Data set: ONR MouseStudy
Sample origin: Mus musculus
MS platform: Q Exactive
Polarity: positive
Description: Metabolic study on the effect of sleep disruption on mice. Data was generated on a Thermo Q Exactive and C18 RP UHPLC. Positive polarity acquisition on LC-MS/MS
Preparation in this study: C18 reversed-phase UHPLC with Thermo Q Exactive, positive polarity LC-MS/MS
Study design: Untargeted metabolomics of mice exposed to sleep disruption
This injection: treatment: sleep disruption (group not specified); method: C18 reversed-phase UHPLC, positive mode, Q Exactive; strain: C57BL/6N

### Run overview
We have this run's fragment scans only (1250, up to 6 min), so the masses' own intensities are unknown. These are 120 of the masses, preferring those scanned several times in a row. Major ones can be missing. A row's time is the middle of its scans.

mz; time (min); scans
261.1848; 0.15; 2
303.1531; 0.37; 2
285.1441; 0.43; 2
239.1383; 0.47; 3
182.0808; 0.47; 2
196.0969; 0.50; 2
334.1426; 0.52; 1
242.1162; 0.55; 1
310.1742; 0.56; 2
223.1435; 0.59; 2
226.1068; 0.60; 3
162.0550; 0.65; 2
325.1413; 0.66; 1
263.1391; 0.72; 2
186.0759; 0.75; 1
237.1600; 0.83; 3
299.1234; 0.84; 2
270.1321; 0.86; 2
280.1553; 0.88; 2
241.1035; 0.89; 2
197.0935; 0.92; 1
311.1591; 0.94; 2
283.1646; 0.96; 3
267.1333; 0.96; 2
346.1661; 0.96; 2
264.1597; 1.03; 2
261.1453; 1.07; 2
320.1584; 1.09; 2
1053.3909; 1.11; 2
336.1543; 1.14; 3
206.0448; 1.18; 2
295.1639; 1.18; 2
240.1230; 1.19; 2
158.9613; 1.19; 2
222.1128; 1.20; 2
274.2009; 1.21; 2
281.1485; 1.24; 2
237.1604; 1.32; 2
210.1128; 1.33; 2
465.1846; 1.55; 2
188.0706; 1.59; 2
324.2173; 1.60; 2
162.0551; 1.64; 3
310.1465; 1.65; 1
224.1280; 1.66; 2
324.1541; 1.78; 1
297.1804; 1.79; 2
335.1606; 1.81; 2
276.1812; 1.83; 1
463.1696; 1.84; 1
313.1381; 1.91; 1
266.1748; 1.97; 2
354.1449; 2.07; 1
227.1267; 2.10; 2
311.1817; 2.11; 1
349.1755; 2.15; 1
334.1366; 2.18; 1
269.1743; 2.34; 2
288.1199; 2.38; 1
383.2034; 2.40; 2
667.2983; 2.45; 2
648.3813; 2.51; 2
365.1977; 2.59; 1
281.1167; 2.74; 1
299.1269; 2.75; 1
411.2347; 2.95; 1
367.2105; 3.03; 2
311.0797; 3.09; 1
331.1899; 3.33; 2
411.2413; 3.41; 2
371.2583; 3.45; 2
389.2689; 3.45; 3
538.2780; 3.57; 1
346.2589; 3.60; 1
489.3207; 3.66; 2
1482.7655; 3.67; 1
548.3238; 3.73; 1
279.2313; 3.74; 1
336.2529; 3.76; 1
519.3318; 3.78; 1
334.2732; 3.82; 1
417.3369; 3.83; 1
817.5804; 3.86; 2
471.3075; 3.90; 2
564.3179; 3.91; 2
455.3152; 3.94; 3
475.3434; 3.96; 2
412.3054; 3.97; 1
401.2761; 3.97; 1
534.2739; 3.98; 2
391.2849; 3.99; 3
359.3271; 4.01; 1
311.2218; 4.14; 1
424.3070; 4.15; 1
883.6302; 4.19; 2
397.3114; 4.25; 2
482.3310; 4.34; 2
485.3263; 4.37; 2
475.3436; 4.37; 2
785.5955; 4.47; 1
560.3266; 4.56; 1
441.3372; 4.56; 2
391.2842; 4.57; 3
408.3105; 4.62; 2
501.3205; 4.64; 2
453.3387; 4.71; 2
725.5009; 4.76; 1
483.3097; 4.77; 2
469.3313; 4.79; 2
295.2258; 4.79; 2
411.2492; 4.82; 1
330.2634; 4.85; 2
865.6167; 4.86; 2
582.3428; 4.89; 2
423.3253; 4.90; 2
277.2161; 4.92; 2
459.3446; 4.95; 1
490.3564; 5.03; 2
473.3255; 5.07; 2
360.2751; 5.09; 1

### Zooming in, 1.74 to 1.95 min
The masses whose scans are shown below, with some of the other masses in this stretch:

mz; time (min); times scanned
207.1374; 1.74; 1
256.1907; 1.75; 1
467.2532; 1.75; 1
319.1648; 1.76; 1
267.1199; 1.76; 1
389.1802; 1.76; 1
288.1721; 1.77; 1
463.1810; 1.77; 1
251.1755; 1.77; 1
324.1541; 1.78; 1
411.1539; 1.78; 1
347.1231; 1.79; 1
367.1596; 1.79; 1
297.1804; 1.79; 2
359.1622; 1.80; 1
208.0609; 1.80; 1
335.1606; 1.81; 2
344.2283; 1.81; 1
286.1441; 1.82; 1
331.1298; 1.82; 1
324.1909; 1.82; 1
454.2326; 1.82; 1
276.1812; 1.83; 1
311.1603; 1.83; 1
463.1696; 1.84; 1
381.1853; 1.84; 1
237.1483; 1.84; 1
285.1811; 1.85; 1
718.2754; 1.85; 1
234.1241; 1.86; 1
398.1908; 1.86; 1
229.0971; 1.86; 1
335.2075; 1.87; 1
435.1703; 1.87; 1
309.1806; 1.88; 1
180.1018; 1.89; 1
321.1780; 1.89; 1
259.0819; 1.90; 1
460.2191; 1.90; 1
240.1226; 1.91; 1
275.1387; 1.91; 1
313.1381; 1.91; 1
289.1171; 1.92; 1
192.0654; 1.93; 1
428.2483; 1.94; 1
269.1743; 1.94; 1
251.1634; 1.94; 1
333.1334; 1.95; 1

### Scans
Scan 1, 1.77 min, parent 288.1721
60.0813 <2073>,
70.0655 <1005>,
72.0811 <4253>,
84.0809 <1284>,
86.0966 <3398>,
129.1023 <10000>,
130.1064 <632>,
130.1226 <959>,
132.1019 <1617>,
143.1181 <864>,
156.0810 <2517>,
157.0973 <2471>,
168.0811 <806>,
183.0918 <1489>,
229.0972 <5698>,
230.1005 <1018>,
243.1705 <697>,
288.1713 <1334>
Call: By mass alone: 156.0810 C11H10N+, 86.0966 C5H12N+, 84.0809 C5H10N+, 72.0811 C4H10N+, 70.0655 C4H8N+, 60.0813 C3H10N+. Formula: undetermined. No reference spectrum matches.

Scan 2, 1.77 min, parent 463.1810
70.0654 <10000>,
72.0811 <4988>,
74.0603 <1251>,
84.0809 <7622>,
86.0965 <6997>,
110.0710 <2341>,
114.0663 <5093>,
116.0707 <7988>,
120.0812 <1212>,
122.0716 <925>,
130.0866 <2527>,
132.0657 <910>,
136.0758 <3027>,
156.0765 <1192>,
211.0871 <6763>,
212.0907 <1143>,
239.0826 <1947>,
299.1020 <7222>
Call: Tentative composition C19H28N4NaO8+. This ion alone may not settle the call. (p = 0.76).
Peak formulas, by exact mass:
211.0871 C13H11N2O+
156.0765 C6H10N3O2+
136.0758 C8H10NO+
132.0657 C5H10NO3+
130.0866 C6H12NO2+
122.0716 C6H8N3+
120.0812 C8H10N+
116.0707 C5H10NO2+
114.0663 C4H8N3O+
110.0710 C5H8N3+
86.0965 C5H12N+
84.0809 C5H10N+
74.0603 C3H8NO+
72.0811 C4H10N+
70.0654 C4H8N+

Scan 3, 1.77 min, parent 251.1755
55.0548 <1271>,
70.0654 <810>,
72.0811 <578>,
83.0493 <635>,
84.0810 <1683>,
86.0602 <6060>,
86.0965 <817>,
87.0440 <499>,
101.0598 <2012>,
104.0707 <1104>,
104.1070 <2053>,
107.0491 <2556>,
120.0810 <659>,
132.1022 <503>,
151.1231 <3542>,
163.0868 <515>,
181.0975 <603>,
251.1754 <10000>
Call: Tentative composition C14H23N2O2+. This scan alone may not settle the call. (p = 0.63).
Peak formulas, by exact mass:
251.1754 C14H23N2O2+ (precursor)
181.0975 C9H13N2O2+ (loss of C5H10)
163.0868 C9H11N2O+ (loss of C5H12O)
151.1231 C9H15N2+ (loss of C5H8O2)
132.1022 C6H14NO2+ (loss of C8H9N)
120.0810 C8H10N+ (loss of C6H13NO2)
107.0491 C7H7O+ (loss of C7H16N2O)
104.1070 C5H14NO+ (loss of C9H9NO)
104.0707 C4H10NO2+ (loss of C10H13N)
101.0598 C5H9O2+ (loss of C9H14N2)
87.0440 C4H7O2+ (loss of C10H16N2)
86.0965 C5H12N+ (loss of C9H11NO2)
86.0602 C4H8NO+ (loss of C10H15NO)
84.0810 C5H10N+ (loss of C9H13NO2)
83.0493 C5H7O+ (loss of C9H16N2O)
72.0811 C4H10N+ (loss of C10H13NO2)
70.0654 C4H8N+ (loss of C10H15NO2)
55.0548 C4H7+ (loss of C10H16N2O2)

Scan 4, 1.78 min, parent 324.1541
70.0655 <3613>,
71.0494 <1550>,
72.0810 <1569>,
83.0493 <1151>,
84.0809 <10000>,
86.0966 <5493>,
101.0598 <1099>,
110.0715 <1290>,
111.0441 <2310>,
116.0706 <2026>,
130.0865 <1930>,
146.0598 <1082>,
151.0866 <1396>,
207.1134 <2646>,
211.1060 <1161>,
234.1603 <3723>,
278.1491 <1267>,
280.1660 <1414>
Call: Losses from the precursor: CO2 to 280.1660, CH2O2 to 278.1491. By mass alone: 116.0706 C5H10NO2+, 86.0966 C5H12N+, 84.0809 C5H10N+, 72.0810 C4H10N+, 70.0655 C4H8N+. Candidate ion formulas, none certain: C15H22N3O5+ 0.49. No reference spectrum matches.

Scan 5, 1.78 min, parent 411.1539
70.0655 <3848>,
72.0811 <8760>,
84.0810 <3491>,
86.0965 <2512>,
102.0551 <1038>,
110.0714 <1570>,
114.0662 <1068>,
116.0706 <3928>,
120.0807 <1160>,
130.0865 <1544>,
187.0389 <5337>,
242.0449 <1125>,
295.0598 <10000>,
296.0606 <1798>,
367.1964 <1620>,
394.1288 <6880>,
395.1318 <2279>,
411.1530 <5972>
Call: Losses from the precursor: NH3 to 394.1288. Candidate ion formulas, none certain: C14H27N4O8S+ 0.53. Assuming C14H27N4O8S+: peaks explained: 394.1288 C14H24N3O8S+, 295.0598 C9H15N2O7S+, 242.0449 C5H12N3O6S+, 130.0865 C6H12NO2+, 120.0807 C8H10N+, 116.0706 C5H10NO2+, 114.0662 C4H8N3O+, 110.0714 C5H8N3+, 102.0551 C4H8NO2+, 86.0965 C5H12N+, 84.0810 C5H10N+, 72.0811 C4H10N+, 70.0655 C4H8N+. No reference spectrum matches.

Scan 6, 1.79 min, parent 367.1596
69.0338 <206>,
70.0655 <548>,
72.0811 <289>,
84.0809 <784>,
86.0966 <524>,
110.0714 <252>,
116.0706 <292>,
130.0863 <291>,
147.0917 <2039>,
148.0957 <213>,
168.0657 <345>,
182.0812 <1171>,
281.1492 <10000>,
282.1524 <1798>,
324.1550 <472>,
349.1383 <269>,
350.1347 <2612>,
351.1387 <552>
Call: Tentative composition C16H23N4O6+. This scan alone may not settle the call. (p = 0.77).
Peak formulas, by exact mass:
350.1347 C16H20N3O6+ (loss of NH3)
324.1550 C15H22N3O5+ (loss of HNCO)
281.1492 C14H21N2O4+ (loss of C2H2N2O2)
182.0812 C9H12NO3+ (loss of C7H11N3O3)
147.0917 C9H11N2+
86.0966 C5H12N+
84.0809 C5H10N+
70.0655 C4H8N+

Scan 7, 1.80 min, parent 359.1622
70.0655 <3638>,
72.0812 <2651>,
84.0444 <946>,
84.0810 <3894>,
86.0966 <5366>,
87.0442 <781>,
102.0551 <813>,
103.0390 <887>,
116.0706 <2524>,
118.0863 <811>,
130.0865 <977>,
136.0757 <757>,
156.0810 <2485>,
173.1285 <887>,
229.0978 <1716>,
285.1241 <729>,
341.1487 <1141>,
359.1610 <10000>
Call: By mass alone: 156.0810 C11H10N+, 118.0863 C5H12NO2+, 116.0706 C5H10NO2+, 103.0390 C4H7O3+, 102.0551 C4H8NO2+, 87.0442 C4H7O2+, 86.0966 C5H12N+, 84.0810 C5H10N+, 84.0444 C4H6NO+, 72.0812 C4H10N+, 70.0655 C4H8N+. Candidate ion formulas, none certain: C19H23N2O5+ 0.22. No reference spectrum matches.

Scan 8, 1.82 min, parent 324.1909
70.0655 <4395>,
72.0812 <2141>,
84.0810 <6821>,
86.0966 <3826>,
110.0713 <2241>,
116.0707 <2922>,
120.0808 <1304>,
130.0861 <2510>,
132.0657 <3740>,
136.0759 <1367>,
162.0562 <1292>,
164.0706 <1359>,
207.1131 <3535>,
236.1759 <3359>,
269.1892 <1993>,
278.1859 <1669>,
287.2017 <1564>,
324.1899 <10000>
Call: Tentative composition C16H26N3O4+. Possibly formed in the source. (p = 0.61).
Peak formulas, by exact mass:
324.1899 C16H26N3O4+ (precursor)
278.1859 C15H24N3O2+ (loss of CH2O2)
236.1759 C13H22N3O+ (loss of C3H4O3)
207.1131 C11H15N2O2+ (loss of C5H11NO2)
164.0706 C9H10NO2+ (loss of C7H16N2O2)
136.0759 C8H10NO+ (loss of C8H16N2O3)
132.0657 C5H10NO3+ (loss of C11H16N2O)
130.0861 C6H12NO2+ (loss of C10H14N2O2)
120.0808 C8H10N+
116.0707 C5H10NO2+
110.0713 C5H8N3+
86.0966 C5H12N+
84.0810 C5H10N+
72.0812 C4H10N+
70.0655 C4H8N+

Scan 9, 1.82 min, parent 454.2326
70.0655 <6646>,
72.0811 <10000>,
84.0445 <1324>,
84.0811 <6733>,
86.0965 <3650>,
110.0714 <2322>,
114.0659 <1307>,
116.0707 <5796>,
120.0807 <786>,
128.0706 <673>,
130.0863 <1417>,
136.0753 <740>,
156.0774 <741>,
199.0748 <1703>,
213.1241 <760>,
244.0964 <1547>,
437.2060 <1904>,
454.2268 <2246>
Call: Losses from the precursor: NH3 to 437.2060. Candidate ion formulas, none certain: C25H32N3O5+ 0.71. Top candidate: [M+H]+ of C25H31N3O5. Assuming C25H32N3O5+: assigned product ions: 437.2060 C25H29N2O5+, 244.0964 C14H14NO3+, 213.1241 C10H17N2O3+, 199.0748 C13H11O2+, 156.0774 C6H10N3O2+, 136.0753 C8H10NO+, 130.0863 C6H12NO2+, 128.0706 C6H10NO2+, 120.0807 C8H10N+, 116.0707 C5H10NO2+, 114.0659 C4H8N3O+, 110.0714 C5H8N3+, 86.0965 C5H12N+, 84.0811 C5H10N+, 84.0445 C4H6NO+, 72.0811 C4H10N+, 70.0655 C4H8N+. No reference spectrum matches.

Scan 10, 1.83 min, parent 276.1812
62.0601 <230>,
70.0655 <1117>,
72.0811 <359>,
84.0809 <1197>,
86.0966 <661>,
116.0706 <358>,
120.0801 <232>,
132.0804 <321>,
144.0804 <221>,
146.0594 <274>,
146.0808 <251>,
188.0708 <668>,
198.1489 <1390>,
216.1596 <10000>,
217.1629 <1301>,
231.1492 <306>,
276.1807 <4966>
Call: Ion C13H26NO5+, likely [M+H]+ of C13H25NO5; structure open. (p = 0.86).
Peak formulas, by exact mass:
276.1807 C13H26NO5+ (precursor)
216.1596 C11H22NO3+ (loss of C2H4O2)
198.1489 C11H20NO2+ (loss of C2H6O3)
86.0966 C5H12N+ (loss of C8H14O5)
84.0809 C5H10N+ (loss of C8H16O5)
70.0655 C4H8N+

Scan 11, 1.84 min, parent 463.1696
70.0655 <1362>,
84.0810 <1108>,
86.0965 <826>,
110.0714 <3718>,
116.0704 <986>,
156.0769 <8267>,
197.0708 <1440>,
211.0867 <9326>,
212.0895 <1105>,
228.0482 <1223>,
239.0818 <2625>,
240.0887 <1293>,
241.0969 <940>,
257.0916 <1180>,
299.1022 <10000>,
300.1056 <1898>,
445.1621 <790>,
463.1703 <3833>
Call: Reads as metal adduct ion. (p = 0.65)

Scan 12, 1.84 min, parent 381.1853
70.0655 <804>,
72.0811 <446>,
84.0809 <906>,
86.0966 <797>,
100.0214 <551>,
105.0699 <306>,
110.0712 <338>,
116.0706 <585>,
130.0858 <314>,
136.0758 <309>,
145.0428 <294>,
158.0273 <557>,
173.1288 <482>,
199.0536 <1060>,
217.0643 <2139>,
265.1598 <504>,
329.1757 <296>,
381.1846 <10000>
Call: By mass alone: 116.0706 C5H10NO2+, 105.0699 C8H9+, 86.0966 C5H12N+, 84.0809 C5H10N+, 72.0811 C4H10N+, 70.0655 C4H8N+. Formula: undetermined. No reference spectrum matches.

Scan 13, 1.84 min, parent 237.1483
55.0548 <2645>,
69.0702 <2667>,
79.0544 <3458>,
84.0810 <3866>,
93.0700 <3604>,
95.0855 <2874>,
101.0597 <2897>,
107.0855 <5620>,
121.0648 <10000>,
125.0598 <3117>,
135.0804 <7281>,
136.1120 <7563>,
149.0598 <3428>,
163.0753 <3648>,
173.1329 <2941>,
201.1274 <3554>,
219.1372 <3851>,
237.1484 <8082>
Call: Losses from the precursor: H2O to 219.1372, 2 H2O to 201.1274, CH2O2 + H2O to 173.1329. By mass alone: 173.1329 C13H17+, 107.0855 C8H11+, 95.0855 C7H11+, 93.0700 C7H9+, 84.0810 C5H10N+, 79.0544 C6H7+, 69.0702 C5H9+, 55.0548 C4H7+. Formula: undetermined. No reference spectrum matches.

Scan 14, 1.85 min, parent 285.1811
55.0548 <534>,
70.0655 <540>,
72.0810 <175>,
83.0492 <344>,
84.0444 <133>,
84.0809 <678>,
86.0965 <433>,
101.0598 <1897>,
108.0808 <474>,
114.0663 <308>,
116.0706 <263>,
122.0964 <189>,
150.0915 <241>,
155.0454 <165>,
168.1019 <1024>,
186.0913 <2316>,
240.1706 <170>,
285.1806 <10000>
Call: Tentative composition C14H25N2O4+. (p = 0.58).
Peak formulas, by exact mass:
285.1806 C14H25N2O4+ (precursor)
186.0913 C12H12NO+
168.1019 C9H14NO2+ (loss of C5H11NO2)
155.0454 C6H7N2O3+ (loss of C8H18O)
150.0915 C9H12NO+ (loss of C5H13NO3)
122.0964 C8H12N+ (loss of C6H13NO4)
116.0706 C5H10NO2+ (loss of C9H15NO2)
108.0808 C7H10N+ (loss of C7H15NO4)
101.0598 C5H9O2+ (loss of C9H16N2O2)
86.0965 C5H12N+ (loss of C9H13NO4)
84.0809 C5H10N+
84.0444 C4H6NO+
83.0492 C5H7O+
72.0810 C4H10N+
70.0655 C4H8N+
55.0548 C4H7+
Candidates for C14H24N2O4 [M+H]+, with the chance of each:
O=C(O)CCCCN=CCCC=NCCCCC(=O)O (in silico) (13%)
something else (87%)

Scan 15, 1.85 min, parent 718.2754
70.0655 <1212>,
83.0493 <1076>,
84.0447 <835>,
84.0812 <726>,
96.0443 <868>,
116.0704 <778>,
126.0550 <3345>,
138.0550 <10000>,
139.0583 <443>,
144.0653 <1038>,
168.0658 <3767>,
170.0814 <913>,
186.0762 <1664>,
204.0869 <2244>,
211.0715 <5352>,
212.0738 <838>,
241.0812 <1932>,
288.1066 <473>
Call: By mass alone: 144.0653 C6H10NO3+, 116.0704 C5H10NO2+, 84.0812 C5H10N+, 84.0447 C4H6NO+, 70.0655 C4H8N+. Formula: undetermined. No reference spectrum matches.

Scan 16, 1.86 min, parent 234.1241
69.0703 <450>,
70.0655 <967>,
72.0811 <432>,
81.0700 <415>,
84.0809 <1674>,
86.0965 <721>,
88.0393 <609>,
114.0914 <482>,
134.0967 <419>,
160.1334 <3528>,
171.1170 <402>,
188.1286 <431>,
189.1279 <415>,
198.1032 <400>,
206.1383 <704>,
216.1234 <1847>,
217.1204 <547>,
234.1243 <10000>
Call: Tentative composition C12H16N3O2+. This scan alone may not settle the call. (p = 0.76).
Peak formulas, by exact mass:
234.1243 C12H16N3O2+ (precursor)
217.1204 C12H15N3O+•
198.1032 C12H12N3+ (loss of 2 H2O)
134.0967 C9H12N+ (loss of C3H4N2O2)
114.0914 C6H12NO+ (loss of C6H4N2O)
88.0393 C3H6NO2+ (loss of C9H10N2)
86.0965 C5H12N+ (loss of C7H4N2O2)
84.0809 C5H10N+ (loss of C7H6N2O2)
81.0700 C6H9+ (loss of C6H7N3O2)
72.0811 C4H10N+ (loss of C8H6N2O2)
70.0655 C4H8N+ (loss of C8H8N2O2)
69.0703 C5H9+ (loss of C7H7N3O2)

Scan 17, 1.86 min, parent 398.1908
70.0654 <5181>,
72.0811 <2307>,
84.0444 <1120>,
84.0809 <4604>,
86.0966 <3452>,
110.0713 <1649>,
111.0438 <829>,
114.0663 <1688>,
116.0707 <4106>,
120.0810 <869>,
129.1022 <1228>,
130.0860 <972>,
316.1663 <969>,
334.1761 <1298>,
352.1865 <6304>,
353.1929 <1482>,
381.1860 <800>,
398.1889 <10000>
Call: Losses from the precursor: CH2O2 to 352.1865, CH2O2 + H2O to 334.1761. By mass alone: 120.0810 C8H10N+, 116.0707 C5H10NO2+, 86.0966 C5H12N+, 84.0809 C5H10N+, 84.0444 C4H6NO+, 72.0811 C4H10N+, 70.0654 C4H8N+. Candidate ion formulas, none certain: C18H28N3O7+ 0.32. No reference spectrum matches.

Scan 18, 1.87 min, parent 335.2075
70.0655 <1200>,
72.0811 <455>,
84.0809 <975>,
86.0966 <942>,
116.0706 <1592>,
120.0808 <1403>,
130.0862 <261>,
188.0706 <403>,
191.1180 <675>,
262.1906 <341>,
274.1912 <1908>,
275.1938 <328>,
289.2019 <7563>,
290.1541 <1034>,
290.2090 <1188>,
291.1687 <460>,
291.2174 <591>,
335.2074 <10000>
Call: Tentative composition C17H27N4O3+. This scan alone may not settle the call. (p = 0.80).
Peak formulas, by exact mass:
335.2074 C17H27N4O3+ (precursor)
291.2174 C16H27N4O+ (loss of CO2)
291.1687 C16H23N2O3+ (loss of CH4N2)
290.2090 C16H26N4O+•
289.2019 C16H25N4O+ (loss of CH2O2)
274.1912 C16H24N3O+ (loss of CH3NO2)
262.1906 C15H24N3O+ (loss of C2H3NO2)
191.1180 C11H15N2O+ (loss of C6H12N2O2)
188.0706 C11H10NO2+ (loss of C6H17N3O)
120.0808 C8H10N+
116.0706 C5H10NO2+
86.0966 C5H12N+
84.0809 C5H10N+
72.0811 C4H10N+
70.0655 C4H8N+

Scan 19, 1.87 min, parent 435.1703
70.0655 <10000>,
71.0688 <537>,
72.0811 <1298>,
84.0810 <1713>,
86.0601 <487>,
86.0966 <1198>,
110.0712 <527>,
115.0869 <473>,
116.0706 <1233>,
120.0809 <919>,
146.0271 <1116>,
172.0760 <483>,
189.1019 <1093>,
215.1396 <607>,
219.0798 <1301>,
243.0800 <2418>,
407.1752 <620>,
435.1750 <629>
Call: Candidate ion formulas, none certain: C20H27N4O5S+ 0.56. Top candidate: [M+H]+ of C20H26N4O5S. Assuming C20H27N4O5S+: assigned product ions: 407.1752 C19H27N4O4S+, 215.1396 C10H19N2O3+, 189.1019 C11H13N2O+, 172.0760 C11H10NO+, 146.0271 C5H8NO2S+, 120.0809 C8H10N+, 116.0706 C5H10NO2+, 115.0869 C5H11N2O+, 110.0712 C5H8N3+, 86.0966 C5H12N+, 86.0601 C4H8NO+, 84.0810 C5H10N+, 72.0811 C4H10N+, 70.0655 C4H8N+. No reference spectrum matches.

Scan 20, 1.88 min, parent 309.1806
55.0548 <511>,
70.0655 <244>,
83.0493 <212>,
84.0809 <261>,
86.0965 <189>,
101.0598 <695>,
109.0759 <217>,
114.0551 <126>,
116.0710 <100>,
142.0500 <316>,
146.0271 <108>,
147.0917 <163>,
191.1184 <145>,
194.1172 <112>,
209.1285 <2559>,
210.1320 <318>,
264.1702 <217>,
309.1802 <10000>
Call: Ion C16H25N2O4+, likely [M+H]+ of C16H24N2O4; structure open. This scan alone may not settle the call. (p = 0.72).
Peak formulas, by exact mass:
309.1802 C16H25N2O4+ (precursor)
209.1285 C11H17N2O2+ (loss of C5H8O2)
194.1172 C11H16NO2+ (loss of C5H9NO2)
191.1184 C11H15N2O+ (loss of C5H10O3)
147.0917 C9H11N2+ (loss of C7H14O4)
142.0500 C6H8NO3+ (loss of C10H17NO)
114.0551 C5H8NO2+ (loss of C11H17NO2)
109.0759 C6H9N2+
101.0598 C5H9O2+
86.0965 C5H12N+
84.0809 C5H10N+
83.0493 C5H7O+
70.0655 C4H8N+
55.0548 C4H7+

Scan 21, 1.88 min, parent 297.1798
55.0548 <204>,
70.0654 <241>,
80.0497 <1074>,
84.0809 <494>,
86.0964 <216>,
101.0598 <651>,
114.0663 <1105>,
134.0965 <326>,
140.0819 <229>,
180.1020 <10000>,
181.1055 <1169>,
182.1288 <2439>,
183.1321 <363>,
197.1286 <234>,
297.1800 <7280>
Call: By mass alone: 80.0497 C5H6N+. Candidate ion formulas, none certain: C15H25N2O4+ 0.24. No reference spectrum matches.

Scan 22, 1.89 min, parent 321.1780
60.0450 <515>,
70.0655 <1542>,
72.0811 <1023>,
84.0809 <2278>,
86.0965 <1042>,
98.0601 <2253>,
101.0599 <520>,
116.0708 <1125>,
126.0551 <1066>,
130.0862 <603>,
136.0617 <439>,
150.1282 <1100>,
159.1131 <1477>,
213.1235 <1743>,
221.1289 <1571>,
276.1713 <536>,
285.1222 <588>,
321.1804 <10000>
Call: By mass alone: 150.1282 C10H16N+, 116.0708 C5H10NO2+, 86.0965 C5H12N+, 84.0809 C5H10N+, 72.0811 C4H10N+, 70.0655 C4H8N+, 60.0450 C2H6NO+. Formula: undetermined. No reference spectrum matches.

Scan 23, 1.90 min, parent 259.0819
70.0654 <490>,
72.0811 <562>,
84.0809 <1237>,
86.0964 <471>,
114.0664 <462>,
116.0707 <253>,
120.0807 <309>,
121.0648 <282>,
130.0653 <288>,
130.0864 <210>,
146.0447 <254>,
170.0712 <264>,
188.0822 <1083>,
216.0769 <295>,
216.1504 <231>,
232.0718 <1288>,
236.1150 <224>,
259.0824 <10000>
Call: Tentative composition C12H11N4O3+. This scan alone may not settle the call.

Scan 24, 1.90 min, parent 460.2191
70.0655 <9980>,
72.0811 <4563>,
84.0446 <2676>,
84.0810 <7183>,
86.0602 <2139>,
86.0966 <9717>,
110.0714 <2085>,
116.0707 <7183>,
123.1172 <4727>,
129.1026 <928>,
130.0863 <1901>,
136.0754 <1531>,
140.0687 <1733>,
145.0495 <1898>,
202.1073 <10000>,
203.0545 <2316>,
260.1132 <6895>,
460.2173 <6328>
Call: Tentative composition C21H34NO10+. (p = 0.52).
Peak formulas, by exact mass:
460.2173 C21H34NO10+ (precursor)
260.1132 C11H18NO6+
203.0545 C8H11O6+
202.1073 C9H16NO4+
145.0495 C6H9O4+
136.0754 C8H10NO+
130.0863 C6H12NO2+
123.1172 C9H15+
116.0707 C5H10NO2+
86.0966 C5H12N+
86.0602 C4H8NO+
84.0810 C5H10N+
84.0446 C4H6NO+
72.0811 C4H10N+
70.0655 C4H8N+

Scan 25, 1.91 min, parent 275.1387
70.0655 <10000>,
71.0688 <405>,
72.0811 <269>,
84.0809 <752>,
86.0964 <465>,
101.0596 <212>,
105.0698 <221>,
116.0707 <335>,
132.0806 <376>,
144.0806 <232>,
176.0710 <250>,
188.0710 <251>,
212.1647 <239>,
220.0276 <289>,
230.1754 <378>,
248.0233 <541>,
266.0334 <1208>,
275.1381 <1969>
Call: Ion C15H19N2O3+, likely [M+H]+ of C15H18N2O3; structure open. This scan alone may not settle the call. (p = 0.83).
Peak formulas, by exact mass:
275.1381 C15H19N2O3+ (precursor)
86.0964 C5H12N+ (loss of C10H7NO3)
84.0809 C5H10N+ (loss of C10H9NO3)
70.0655 C4H8N+

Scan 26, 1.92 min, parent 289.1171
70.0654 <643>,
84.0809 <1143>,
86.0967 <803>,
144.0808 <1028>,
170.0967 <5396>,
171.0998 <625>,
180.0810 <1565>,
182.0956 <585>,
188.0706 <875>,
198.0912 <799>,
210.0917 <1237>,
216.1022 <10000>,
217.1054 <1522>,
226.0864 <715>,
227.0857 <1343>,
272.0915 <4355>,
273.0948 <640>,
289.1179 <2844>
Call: [M+H]+ of C15H16N2O4; best candidate, uncertain: O=C(O)CCC1NC(C(=O)O)Cc2c1[nH]c1ccccc21. (p = 0.56).
Peak formulas, by exact mass:
289.1179 C15H17N2O4+ (precursor)
272.0915 C15H14NO4+ (loss of NH3)
226.0864 C14H12NO2+ (loss of CH5NO2)
216.1022 C13H14NO2+ (loss of C2H3NO2)
210.0917 C14H12NO+ (loss of CH5NO3)
198.0912 C13H12NO+ (loss of C2H5NO3)
188.0706 C11H10NO2+ (loss of C4H7NO2)
182.0956 C13H12N+ (loss of C2H5NO4)
180.0810 C13H10N+ (loss of C2H7NO4)
170.0967 C12H12N+ (loss of C3H5NO4)
144.0808 C10H10N+ (loss of C5H7NO4)
86.0967 C5H12N+
84.0809 C5H10N+
70.0654 C4H8N+
Candidates for C15H16N2O4 [M+H]+, with the chance of each:
O=C(O)CCC1NC(C(=O)O)Cc2c1[nH]c1ccccc21 (56%)
O=C(O)CCC1(C(=O)O)NCCc2c1[nH]c1ccccc21 (4%)
something else (40%)

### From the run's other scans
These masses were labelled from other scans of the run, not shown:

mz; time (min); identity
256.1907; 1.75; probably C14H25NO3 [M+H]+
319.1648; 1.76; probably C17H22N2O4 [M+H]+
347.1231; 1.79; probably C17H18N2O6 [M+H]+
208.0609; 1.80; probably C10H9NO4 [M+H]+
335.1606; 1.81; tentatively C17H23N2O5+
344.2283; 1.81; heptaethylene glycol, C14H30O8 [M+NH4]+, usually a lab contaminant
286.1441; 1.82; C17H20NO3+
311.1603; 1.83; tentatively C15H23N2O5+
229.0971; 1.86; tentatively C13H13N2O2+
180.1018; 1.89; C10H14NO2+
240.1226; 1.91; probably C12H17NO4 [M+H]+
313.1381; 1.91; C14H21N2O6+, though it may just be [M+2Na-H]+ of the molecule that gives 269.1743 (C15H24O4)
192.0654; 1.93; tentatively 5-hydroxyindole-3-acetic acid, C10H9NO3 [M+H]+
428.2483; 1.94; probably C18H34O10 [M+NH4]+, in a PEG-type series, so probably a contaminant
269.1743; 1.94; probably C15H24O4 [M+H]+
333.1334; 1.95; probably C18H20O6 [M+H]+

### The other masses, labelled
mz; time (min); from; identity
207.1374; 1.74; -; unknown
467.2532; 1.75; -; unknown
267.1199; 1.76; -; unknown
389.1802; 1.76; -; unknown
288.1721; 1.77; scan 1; unknown
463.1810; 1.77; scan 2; tentatively C19H28N4NaO8+
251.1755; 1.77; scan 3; tentatively C14H23N2O2+
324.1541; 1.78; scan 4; unknown
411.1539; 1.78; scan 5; unknown
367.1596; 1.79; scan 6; tentatively C16H23N4O6+
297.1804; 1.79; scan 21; unknown
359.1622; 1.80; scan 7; unknown
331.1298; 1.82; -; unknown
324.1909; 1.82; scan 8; tentatively C16H26N3O4+
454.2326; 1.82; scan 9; unknown
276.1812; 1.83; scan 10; probably C13H25NO5 [M+H]+
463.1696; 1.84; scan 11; probably a metal adduct ion
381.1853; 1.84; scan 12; unknown
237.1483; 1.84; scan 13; unknown
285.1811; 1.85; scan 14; tentatively C14H25N2O4+
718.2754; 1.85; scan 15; unknown
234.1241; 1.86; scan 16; tentatively C12H16N3O2+
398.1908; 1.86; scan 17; unknown
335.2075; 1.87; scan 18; tentatively C17H27N4O3+
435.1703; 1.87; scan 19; unknown
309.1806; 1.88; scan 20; probably C16H24N2O4 [M+H]+
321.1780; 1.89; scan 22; unknown
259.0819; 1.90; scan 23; tentatively C12H11N4O3+
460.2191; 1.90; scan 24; tentatively C21H34NO10+
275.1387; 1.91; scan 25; probably C15H18N2O3 [M+H]+
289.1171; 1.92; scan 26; tentatively O=C(O)CCC1NC(C(=O)O)Cc2c1[nH]c1ccccc21, C15H16N2O4 [M+H]+
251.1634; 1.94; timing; probably [M+H-H2O]+ of the molecule that gives 269.1743 (C15H24O4)

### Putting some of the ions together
- At 1.94 min, 2 masses probably come from one molecule, C15H24O4: 269.1743 [M+H]+ and 251.1634 [M+H-H2O]+.